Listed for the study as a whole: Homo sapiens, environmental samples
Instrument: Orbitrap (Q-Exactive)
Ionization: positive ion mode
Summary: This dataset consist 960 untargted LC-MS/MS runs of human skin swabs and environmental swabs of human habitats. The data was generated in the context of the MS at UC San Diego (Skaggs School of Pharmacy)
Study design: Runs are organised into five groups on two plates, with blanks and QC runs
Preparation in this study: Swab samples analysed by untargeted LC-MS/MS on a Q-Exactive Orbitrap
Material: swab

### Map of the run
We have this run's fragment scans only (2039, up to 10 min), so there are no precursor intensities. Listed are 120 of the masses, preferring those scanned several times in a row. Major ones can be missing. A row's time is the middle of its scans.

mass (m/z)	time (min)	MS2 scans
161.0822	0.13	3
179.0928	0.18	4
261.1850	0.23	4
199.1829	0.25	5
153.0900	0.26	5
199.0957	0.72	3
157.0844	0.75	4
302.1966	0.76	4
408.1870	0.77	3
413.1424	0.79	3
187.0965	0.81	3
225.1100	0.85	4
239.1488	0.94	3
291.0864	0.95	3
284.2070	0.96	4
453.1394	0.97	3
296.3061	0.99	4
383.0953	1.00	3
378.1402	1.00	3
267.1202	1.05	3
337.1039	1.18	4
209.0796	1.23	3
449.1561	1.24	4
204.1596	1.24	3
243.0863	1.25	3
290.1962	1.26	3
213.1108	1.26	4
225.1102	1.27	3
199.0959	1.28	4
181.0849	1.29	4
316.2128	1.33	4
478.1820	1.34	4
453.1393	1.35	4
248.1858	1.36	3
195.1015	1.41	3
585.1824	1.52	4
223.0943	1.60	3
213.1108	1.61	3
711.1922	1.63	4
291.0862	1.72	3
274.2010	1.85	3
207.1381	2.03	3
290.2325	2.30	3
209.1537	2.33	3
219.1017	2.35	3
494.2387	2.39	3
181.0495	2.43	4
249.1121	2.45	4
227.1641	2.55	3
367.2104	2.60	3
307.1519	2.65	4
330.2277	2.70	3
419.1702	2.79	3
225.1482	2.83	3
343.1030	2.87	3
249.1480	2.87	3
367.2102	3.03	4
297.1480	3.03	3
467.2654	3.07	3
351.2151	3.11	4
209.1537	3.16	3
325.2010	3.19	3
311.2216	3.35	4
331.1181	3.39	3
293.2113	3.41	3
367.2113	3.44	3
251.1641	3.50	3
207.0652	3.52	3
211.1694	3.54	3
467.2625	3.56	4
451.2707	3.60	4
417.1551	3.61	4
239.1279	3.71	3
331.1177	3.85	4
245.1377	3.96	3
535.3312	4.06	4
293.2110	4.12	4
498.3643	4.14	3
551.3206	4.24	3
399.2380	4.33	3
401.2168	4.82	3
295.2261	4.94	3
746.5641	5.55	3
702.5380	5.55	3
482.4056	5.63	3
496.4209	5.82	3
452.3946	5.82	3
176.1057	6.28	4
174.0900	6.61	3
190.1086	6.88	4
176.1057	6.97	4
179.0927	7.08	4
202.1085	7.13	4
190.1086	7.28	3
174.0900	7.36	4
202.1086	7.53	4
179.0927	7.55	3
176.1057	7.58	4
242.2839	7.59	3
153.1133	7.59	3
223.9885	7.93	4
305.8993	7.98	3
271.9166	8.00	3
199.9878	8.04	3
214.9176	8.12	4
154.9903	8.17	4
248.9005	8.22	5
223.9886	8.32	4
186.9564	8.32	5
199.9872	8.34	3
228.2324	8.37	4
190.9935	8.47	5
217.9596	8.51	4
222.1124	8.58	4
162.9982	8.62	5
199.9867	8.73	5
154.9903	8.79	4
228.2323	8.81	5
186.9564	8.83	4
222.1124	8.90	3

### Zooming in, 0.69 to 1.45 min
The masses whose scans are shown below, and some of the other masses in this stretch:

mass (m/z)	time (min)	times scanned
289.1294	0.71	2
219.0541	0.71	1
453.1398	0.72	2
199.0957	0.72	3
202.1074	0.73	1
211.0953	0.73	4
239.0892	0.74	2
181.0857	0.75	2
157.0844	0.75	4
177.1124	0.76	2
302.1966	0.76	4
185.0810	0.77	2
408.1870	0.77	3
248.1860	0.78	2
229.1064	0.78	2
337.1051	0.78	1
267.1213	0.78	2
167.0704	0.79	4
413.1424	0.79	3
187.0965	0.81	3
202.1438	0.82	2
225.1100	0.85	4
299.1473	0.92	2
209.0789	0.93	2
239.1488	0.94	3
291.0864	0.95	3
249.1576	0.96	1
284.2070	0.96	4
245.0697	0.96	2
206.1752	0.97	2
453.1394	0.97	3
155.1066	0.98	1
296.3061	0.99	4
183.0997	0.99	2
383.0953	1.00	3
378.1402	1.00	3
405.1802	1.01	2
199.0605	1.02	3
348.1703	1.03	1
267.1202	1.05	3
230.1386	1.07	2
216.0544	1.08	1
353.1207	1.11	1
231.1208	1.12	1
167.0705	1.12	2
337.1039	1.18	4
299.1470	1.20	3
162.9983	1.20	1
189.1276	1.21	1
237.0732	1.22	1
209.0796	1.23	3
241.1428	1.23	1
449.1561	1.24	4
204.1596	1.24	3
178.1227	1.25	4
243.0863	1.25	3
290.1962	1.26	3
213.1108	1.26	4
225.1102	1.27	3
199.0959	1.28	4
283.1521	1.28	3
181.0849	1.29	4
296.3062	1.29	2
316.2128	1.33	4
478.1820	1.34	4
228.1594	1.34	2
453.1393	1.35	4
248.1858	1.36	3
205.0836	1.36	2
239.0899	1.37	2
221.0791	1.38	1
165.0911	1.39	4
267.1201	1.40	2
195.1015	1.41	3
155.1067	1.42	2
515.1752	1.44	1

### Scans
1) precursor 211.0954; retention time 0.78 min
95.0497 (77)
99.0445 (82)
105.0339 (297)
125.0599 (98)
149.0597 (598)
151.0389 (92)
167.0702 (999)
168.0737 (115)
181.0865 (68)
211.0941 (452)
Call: Ion formula probably C11H15O4+. This scan alone may not settle the call.
Peaks: 181.0865 C10H13O3+ | 167.0702 C9H11O3+ | 151.0389 C8H7O3+ | 149.0597 C9H9O2+ | 125.0599 C7H9O2+ | 105.0339 C7H5O+ | 99.0445 C5H7O2+ | 95.0497 C6H7O+

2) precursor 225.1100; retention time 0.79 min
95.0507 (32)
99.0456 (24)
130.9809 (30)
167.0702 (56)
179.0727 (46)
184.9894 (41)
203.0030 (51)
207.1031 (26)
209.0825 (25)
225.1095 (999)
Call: Ion formula probably C10H18NaO4+. This scan alone may not settle the call.

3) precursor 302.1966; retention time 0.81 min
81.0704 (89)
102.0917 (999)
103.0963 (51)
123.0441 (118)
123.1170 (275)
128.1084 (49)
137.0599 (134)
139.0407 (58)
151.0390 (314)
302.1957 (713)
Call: [M+H]+ of C15H27NO5, probably CC1(C)CC(OC(=O)CCC(=O)O)CC(C)(C)N1CCO.
Peaks: 302.1957 C15H28NO5+ precursor | 151.0390 C8H7O3+ | 137.0599 C8H9O2+ | 123.1170 C9H15+ | 123.0441 C7H7O2+ | 102.0917 C5H12NO+ | 81.0704 C6H9+
Ranked candidates for C15H27NO5 [M+H]+: CC1(C)CC(OC(=O)CCC(=O)O)CC(C)(C)N1CCO: 71% | not listed: 29%

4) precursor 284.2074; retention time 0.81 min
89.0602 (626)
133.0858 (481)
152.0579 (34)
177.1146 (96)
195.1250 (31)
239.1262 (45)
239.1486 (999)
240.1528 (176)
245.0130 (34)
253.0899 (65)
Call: Likely formula C12H26O6 ([M+NH4]+, ion C12H30NO6+). This scan alone may not settle the call.
Peaks: 239.1486 C10H23O6+ | 133.0858 C6H13O3+ | 89.0602 C4H9O2+

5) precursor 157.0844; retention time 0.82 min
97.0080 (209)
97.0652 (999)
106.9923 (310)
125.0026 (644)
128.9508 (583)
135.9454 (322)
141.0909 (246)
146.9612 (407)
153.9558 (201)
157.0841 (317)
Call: Ion formula probably C6H14NaO3+. The call may need more than this one scan. Some main peaks are unassigned, so the spectrum may be mixed.

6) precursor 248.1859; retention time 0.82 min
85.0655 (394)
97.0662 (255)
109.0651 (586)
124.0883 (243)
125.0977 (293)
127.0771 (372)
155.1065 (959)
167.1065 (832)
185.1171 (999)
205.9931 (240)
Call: Likely formula C12H22O4 ([M+NH4]+, ion C12H26NO4+).
Peaks: 185.1171 C10H17O3+ | 167.1065 C10H15O2+ | 155.1065 C9H15O2+ | 109.0651 C7H9O+ | 85.0655 C5H9O+

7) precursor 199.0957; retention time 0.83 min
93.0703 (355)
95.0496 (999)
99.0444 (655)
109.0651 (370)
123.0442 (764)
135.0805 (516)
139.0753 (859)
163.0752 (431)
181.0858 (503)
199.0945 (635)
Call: Losses from the precursor: H2O to 181.0858, 2 H2O to 163.0752, C2H4O2 to 139.0753. By mass alone: 123.0442 C7H7O2+, 109.0651 C7H9O+, 99.0444 C5H7O2+, 95.0496 C6H7O+, 93.0703 C7H9+.

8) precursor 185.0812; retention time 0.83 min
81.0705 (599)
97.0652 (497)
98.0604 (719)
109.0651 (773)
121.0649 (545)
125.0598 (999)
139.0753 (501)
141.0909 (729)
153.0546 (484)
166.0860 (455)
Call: Likely formula C9H12O4 ([M+H]+, ion C9H13O4+).
Peaks: 153.0546 C8H9O3+ | 141.0909 C8H13O2+ | 139.0753 C8H11O2+ | 125.0598 C7H9O2+ | 121.0649 C8H9O+ | 109.0651 C7H9O+ | 97.0652 C6H9O+ | 81.0705 C6H9+
Ranked candidates for C9H12O4 [M+H]+: Vanylglycol, COc1cc(C(O)CO)ccc1O: 15% | not listed: 85%

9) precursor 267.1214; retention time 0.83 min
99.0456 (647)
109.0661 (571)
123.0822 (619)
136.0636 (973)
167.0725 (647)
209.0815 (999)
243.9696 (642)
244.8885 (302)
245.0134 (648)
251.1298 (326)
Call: Unassigned.

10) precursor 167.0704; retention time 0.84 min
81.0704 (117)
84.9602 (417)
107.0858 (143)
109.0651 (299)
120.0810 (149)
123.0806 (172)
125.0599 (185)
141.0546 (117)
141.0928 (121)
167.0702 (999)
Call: Losses from the precursor: C2H2O to 125.0599, C3H2O3 to 81.0704. By mass alone: 141.0546 C7H9O3+, 125.0599 C7H9O2+, 109.0651 C7H9O+, 107.0858 C8H11+, 81.0704 C6H9+.

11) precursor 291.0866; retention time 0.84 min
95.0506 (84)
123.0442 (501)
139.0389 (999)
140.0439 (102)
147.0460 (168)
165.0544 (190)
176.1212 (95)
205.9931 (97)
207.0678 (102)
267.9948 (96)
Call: Tentatively epicatechin, Oc1cc(O)c2c(c1)OC(c1ccc(O)c(O)c1)C(O)C2 (C15H14O6, [M+H]+). Class: Flavonoids.
Peaks: 165.0544 C9H9O3+ | 139.0389 C7H7O3+ | 123.0442 C7H7O2+
Ranked candidates for C15H14O6 [M+H]+: epicatechin, Oc1cc(O)c2c(c1)OC(c1ccc(O)c(O)c1)C(O)C2: 50% | Oc1cc(O)c(CC2OC2c2ccc(O)c(O)c2)c(O)c1: 3% | not listed: 47%

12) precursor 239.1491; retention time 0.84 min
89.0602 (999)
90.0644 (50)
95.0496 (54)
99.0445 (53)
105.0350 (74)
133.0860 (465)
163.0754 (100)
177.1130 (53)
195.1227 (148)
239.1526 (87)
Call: [M+H]+ of C10H22O6; a weak lead is pentaethylene glycol, OCCOCCOCCOCCOCCO or something close to it. This scan alone may not settle the call.
Peaks: 195.1227 C8H19O5+ | 177.1130 C8H17O4+ | 133.0860 C6H13O3+ | 99.0445 C5H7O2+ | 95.0496 C6H7O+ | 89.0602 C4H9O2+
Ranked candidates for C10H22O6 [M+H]+: pentaethylene glycol, OCCOCCOCCOCCOCCO: 39% | not listed: 61%

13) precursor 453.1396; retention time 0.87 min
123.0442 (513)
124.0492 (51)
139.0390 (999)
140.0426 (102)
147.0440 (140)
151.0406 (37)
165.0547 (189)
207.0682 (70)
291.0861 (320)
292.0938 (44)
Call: [M+H]+ of C21H24O11; a weak lead is Catechin 7-O-glucopyranoside, OCC1OC(Oc2cc(O)c3c(c2)OC(c2ccc(O)c(O)c2)C(O)C3)C(O)C(O)C1O or something close to it. Class: Flavonoids.
Peaks: 291.0861 C15H15O6+ | 165.0547 C9H9O3+ | 147.0440 C9H7O2+ | 139.0390 C7H7O3+ | 123.0442 C7H7O2+

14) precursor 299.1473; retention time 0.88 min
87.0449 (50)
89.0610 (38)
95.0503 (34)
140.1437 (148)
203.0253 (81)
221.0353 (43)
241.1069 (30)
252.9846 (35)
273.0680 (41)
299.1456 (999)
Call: Ion formula probably C13H24NaO6+. This scan alone may not settle the call.

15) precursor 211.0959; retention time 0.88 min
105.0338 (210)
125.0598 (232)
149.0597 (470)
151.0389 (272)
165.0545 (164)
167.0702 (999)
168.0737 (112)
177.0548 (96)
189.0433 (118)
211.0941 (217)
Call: Ion formula probably C11H15O4+. This scan alone may not settle the call.
Peaks: 177.0548 C10H9O3+ | 167.0702 C9H11O3+ | 165.0545 C9H9O3+ | 151.0389 C8H7O3+ | 149.0597 C9H9O2+ | 125.0598 C7H9O2+ | 105.0338 C7H5O+

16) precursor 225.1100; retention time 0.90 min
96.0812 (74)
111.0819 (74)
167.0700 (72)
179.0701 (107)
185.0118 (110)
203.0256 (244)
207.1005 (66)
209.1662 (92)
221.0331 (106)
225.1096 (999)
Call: Likely formula C10H18O4 ([M+Na]+, ion C10H18NaO4+).

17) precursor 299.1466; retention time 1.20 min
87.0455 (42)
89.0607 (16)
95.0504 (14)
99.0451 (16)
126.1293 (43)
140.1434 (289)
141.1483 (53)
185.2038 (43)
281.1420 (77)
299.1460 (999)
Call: Composition C13H24NaO6+; not identified further. This scan alone may not settle the call.

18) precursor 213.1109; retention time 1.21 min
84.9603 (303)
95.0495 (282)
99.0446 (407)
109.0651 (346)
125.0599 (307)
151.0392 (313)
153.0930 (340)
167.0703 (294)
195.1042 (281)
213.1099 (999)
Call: Ion formula probably C9H18NaO4+. The call may need more than this one scan.

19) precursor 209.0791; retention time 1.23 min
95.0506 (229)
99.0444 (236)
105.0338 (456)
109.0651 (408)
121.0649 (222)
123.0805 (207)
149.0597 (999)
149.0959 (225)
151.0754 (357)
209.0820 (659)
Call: By mass alone: 121.0649 C8H9O+, 109.0651 C7H9O+, 99.0444 C5H7O2+.

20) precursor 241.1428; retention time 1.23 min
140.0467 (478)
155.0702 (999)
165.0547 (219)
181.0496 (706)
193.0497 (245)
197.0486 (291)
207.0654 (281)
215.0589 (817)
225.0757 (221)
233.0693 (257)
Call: By mass alone: 155.0702 C8H11O3+.

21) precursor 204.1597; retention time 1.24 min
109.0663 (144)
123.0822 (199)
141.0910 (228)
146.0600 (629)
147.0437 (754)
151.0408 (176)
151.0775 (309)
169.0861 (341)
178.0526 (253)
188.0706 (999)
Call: Ion formula probably C10H22NO3+. This scan alone may not settle the call. Some main peaks are unassigned, so the spectrum may be mixed.

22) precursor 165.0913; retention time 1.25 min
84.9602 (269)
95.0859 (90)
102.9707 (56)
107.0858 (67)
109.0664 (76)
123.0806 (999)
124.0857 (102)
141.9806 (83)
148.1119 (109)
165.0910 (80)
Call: Likely formula C10H12O2 ([M+H]+, ion C10H13O2+).
Peaks: 165.0910 C10H13O2+ precursor | 107.0858 C8H11+ | 95.0859 C7H11+

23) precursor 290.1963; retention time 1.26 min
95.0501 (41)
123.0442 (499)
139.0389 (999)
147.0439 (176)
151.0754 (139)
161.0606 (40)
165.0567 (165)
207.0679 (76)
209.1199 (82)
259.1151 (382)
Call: Ion formula probably C14H28NO5+. This scan alone may not settle the call.
Peaks: 151.0754 C9H11O2+ | 147.0439 C9H7O2+ | 139.0389 C7H7O3+ | 123.0442 C7H7O2+ | 95.0501 C6H7O+

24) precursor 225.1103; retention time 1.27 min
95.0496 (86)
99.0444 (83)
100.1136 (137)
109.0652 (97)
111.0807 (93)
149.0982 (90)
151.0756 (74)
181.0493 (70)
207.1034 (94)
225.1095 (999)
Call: Ion formula probably C10H18NaO4+. This scan alone may not settle the call.

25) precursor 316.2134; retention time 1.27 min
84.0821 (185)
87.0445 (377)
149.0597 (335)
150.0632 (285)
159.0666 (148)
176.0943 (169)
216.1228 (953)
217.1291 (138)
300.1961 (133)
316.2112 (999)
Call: Ion formula probably C16H30NO5+. This scan alone may not settle the call.
Peaks: 316.2112 C16H30NO5+ precursor | 216.1228 C10H18NO4+ | 149.0597 C9H9O2+ | 87.0445 C4H7O2+
Ranked candidates for C16H29NO5 [M+H]+: COC(=O)CCC(=O)OCCN1C(C)(C)CC(O)CC1(C)C: 24% | C=C(CC(=O)OC)OOCCN1C(C)(C)CC(O)CC1(C)C: 14% | not listed: 62%

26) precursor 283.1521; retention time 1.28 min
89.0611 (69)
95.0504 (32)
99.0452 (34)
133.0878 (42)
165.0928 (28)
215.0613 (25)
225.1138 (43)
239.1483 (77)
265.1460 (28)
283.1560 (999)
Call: No confident match or formula.

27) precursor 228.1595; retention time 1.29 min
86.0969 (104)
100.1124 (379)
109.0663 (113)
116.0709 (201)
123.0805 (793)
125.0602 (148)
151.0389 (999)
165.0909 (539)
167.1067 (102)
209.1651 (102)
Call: Composition C12H22NO3+; not identified further.
Peaks: 167.1067 C10H15O2+ | 165.0909 C10H13O2+ | 125.0602 C7H9O2+

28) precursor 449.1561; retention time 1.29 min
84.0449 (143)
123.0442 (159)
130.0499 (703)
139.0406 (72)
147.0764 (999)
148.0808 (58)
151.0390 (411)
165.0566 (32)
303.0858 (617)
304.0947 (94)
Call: Likely formula C21H24N2O9 ([M+H]+, ion C21H25N2O9+).
Peaks: 303.0858 C16H15O6+ | 151.0390 C8H7O3+ | 147.0764 C5H11N2O3+ | 130.0499 C5H8NO3+ | 123.0442 C7H7O2+ | 84.0449 C4H6NO+
Ranked candidates for C21H24N2O9 [M+H]+: NC(=O)CCC(NCc1c(O)cc(O)c2c1OC(c1ccc(O)c(O)c1)C(O)C2)C(=O)O (in silico): 15% | not listed: 85%

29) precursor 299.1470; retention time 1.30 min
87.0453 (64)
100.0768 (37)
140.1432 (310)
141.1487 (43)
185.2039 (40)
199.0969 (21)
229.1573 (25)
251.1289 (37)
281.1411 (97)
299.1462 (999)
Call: Ion formula probably C13H24NaO6+. This scan alone may not settle the call.

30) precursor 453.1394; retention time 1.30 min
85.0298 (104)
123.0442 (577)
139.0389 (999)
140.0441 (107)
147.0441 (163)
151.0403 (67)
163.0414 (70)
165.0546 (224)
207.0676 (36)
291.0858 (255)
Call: [M+H]+ of C21H24O11; a weak lead is Catechin 7-O-glucopyranoside, OCC1OC(Oc2cc(O)c3c(c2)OC(c2ccc(O)c(O)c2)C(O)C3)C(O)C(O)C1O or something close to it. Class: Flavonoids.
Peaks: 291.0858 C15H15O6+ | 165.0546 C9H9O3+ | 147.0441 C9H7O2+ | 139.0389 C7H7O3+ | 123.0442 C7H7O2+

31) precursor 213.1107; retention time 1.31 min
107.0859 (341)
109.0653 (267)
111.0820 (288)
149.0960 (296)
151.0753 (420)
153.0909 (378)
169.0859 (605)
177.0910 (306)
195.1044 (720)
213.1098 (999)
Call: Ion formula probably C9H18NaO4+. The call may need more than this one scan.

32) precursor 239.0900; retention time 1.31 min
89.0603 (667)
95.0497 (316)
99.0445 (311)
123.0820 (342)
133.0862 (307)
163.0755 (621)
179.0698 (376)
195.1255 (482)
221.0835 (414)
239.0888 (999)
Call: Ion formula probably C10H16NaO5+. This scan alone may not settle the call.

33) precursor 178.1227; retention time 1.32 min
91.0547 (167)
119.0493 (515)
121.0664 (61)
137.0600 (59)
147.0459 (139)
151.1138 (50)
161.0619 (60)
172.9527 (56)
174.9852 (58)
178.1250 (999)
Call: Losses from the precursor: C3H9N to 119.0493. By mass alone: 91.0547 C7H7+. Possible markers: 91.0547 (benzyl or tropylium).

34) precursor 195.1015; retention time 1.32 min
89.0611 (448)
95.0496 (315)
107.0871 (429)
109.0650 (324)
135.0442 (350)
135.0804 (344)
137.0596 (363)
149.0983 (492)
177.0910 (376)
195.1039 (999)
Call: Losses from the precursor: H2O to 177.0910. By mass alone: 109.0650 C7H9O+, 95.0496 C6H7O+.

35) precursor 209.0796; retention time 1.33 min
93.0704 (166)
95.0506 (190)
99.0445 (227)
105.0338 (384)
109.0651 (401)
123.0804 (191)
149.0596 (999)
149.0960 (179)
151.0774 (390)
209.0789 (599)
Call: Losses from the precursor: C2H4O2 to 149.0596. By mass alone: 109.0651 C7H9O+, 99.0445 C5H7O2+, 93.0704 C7H9+.

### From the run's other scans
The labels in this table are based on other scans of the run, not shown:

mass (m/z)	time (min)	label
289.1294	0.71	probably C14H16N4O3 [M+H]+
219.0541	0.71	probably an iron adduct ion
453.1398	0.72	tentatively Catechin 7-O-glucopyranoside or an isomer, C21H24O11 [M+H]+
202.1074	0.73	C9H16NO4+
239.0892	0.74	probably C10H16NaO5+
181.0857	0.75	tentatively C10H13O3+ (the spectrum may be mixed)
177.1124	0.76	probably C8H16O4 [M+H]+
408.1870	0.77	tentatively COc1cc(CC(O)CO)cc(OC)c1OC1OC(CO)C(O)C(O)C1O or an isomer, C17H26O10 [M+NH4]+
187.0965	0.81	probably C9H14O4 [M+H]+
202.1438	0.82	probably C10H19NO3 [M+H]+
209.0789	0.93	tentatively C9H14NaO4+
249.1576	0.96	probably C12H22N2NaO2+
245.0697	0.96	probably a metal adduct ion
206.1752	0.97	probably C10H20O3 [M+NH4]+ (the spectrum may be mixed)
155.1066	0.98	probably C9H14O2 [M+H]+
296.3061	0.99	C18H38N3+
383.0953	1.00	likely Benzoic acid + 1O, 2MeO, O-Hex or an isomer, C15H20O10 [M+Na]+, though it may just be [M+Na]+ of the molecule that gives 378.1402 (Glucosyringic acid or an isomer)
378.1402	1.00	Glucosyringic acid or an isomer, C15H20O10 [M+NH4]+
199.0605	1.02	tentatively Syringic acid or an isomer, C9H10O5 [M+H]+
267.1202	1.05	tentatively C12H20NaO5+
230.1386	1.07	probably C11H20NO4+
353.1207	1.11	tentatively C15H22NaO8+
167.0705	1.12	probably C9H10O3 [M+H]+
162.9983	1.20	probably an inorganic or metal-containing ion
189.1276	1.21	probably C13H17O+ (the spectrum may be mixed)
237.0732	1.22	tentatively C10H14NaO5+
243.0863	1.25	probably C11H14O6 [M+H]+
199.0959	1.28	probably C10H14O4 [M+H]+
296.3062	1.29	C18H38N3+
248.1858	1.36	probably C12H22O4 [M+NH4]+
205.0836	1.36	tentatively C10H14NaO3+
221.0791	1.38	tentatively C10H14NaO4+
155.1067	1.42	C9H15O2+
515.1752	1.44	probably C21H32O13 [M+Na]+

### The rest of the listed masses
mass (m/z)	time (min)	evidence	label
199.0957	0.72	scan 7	unknown
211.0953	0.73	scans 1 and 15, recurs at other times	tentatively C11H15O4+ (perhaps background, or a peak's tail)
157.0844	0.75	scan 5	tentatively C6H14NaO3+ (the spectrum may be mixed)
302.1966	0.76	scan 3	likely CC1(C)CC(OC(=O)CCC(=O)O)CC(C)(C)N1CCO, C15H27NO5 [M+H]+, usually a lab contaminant
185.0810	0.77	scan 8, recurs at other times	probably C9H12O4 [M+H]+ (perhaps background, or a peak's tail)
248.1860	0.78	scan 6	probably C12H22O4 [M+NH4]+
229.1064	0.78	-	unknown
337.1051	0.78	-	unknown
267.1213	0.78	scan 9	unknown
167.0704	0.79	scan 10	unknown
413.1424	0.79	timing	probably [M+Na]+ of the molecule that gives 408.1870 (tentatively COc1cc(CC(O)CO)cc(OC)c1OC1OC(CO)C(O)C(O)C1O or an isomer)
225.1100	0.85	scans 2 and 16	probably C10H18O4 [M+Na]+
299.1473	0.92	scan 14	tentatively C13H24NaO6+
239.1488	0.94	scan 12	tentatively pentaethylene glycol or an isomer, C10H22O6 [M+H]+, usually a lab contaminant
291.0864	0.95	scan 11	tentatively epicatechin, C15H14O6 [M+H]+
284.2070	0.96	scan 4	probably C12H26O6 [M+NH4]+
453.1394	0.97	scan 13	tentatively Catechin 7-O-glucopyranoside or an isomer, C21H24O11 [M+H]+
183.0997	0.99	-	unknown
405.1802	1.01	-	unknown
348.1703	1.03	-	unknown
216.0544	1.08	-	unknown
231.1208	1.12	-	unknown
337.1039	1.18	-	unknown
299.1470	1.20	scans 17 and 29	probably C13H24NaO6+
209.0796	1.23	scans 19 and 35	unknown
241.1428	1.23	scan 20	unknown
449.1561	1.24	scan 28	probably C21H24N2O9 [M+H]+
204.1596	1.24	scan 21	tentatively C10H22NO3+ (the spectrum may be mixed)
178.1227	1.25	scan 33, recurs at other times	unknown (perhaps background, or a peak's tail)
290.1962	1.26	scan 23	tentatively C14H28NO5+
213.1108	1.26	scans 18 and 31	tentatively C9H18NaO4+
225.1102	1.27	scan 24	tentatively C10H18NaO4+
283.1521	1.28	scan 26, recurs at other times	unknown (perhaps background, or a peak's tail)
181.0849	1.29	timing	probably [M+H-H2O]+ of the molecule that gives 199.0959 (C10H14O4)
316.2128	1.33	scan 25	tentatively C16H30NO5+
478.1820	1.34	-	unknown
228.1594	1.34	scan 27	C12H22NO3+
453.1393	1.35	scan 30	tentatively Catechin 7-O-glucopyranoside or an isomer, C21H24O11 [M+H]+
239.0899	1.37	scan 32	tentatively C10H16NaO5+
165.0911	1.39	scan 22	probably C10H12O2 [M+H]+
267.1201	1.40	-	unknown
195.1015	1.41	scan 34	unknown

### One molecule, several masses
- At 0.77 min, 2 masses probably come from one molecule, tentatively COc1cc(CC(O)CO)cc(OC)c1OC1OC(CO)C(O)C(O)C1O or an isomer (C17H26O10): 408.1870 [M+NH4]+ and 413.1424 [M+Na]+.
- At 1.28 min, 2 masses probably come from one molecule, C10H14O4: 199.0959 [M+H]+ and 181.0849 [M+H-H2O]+.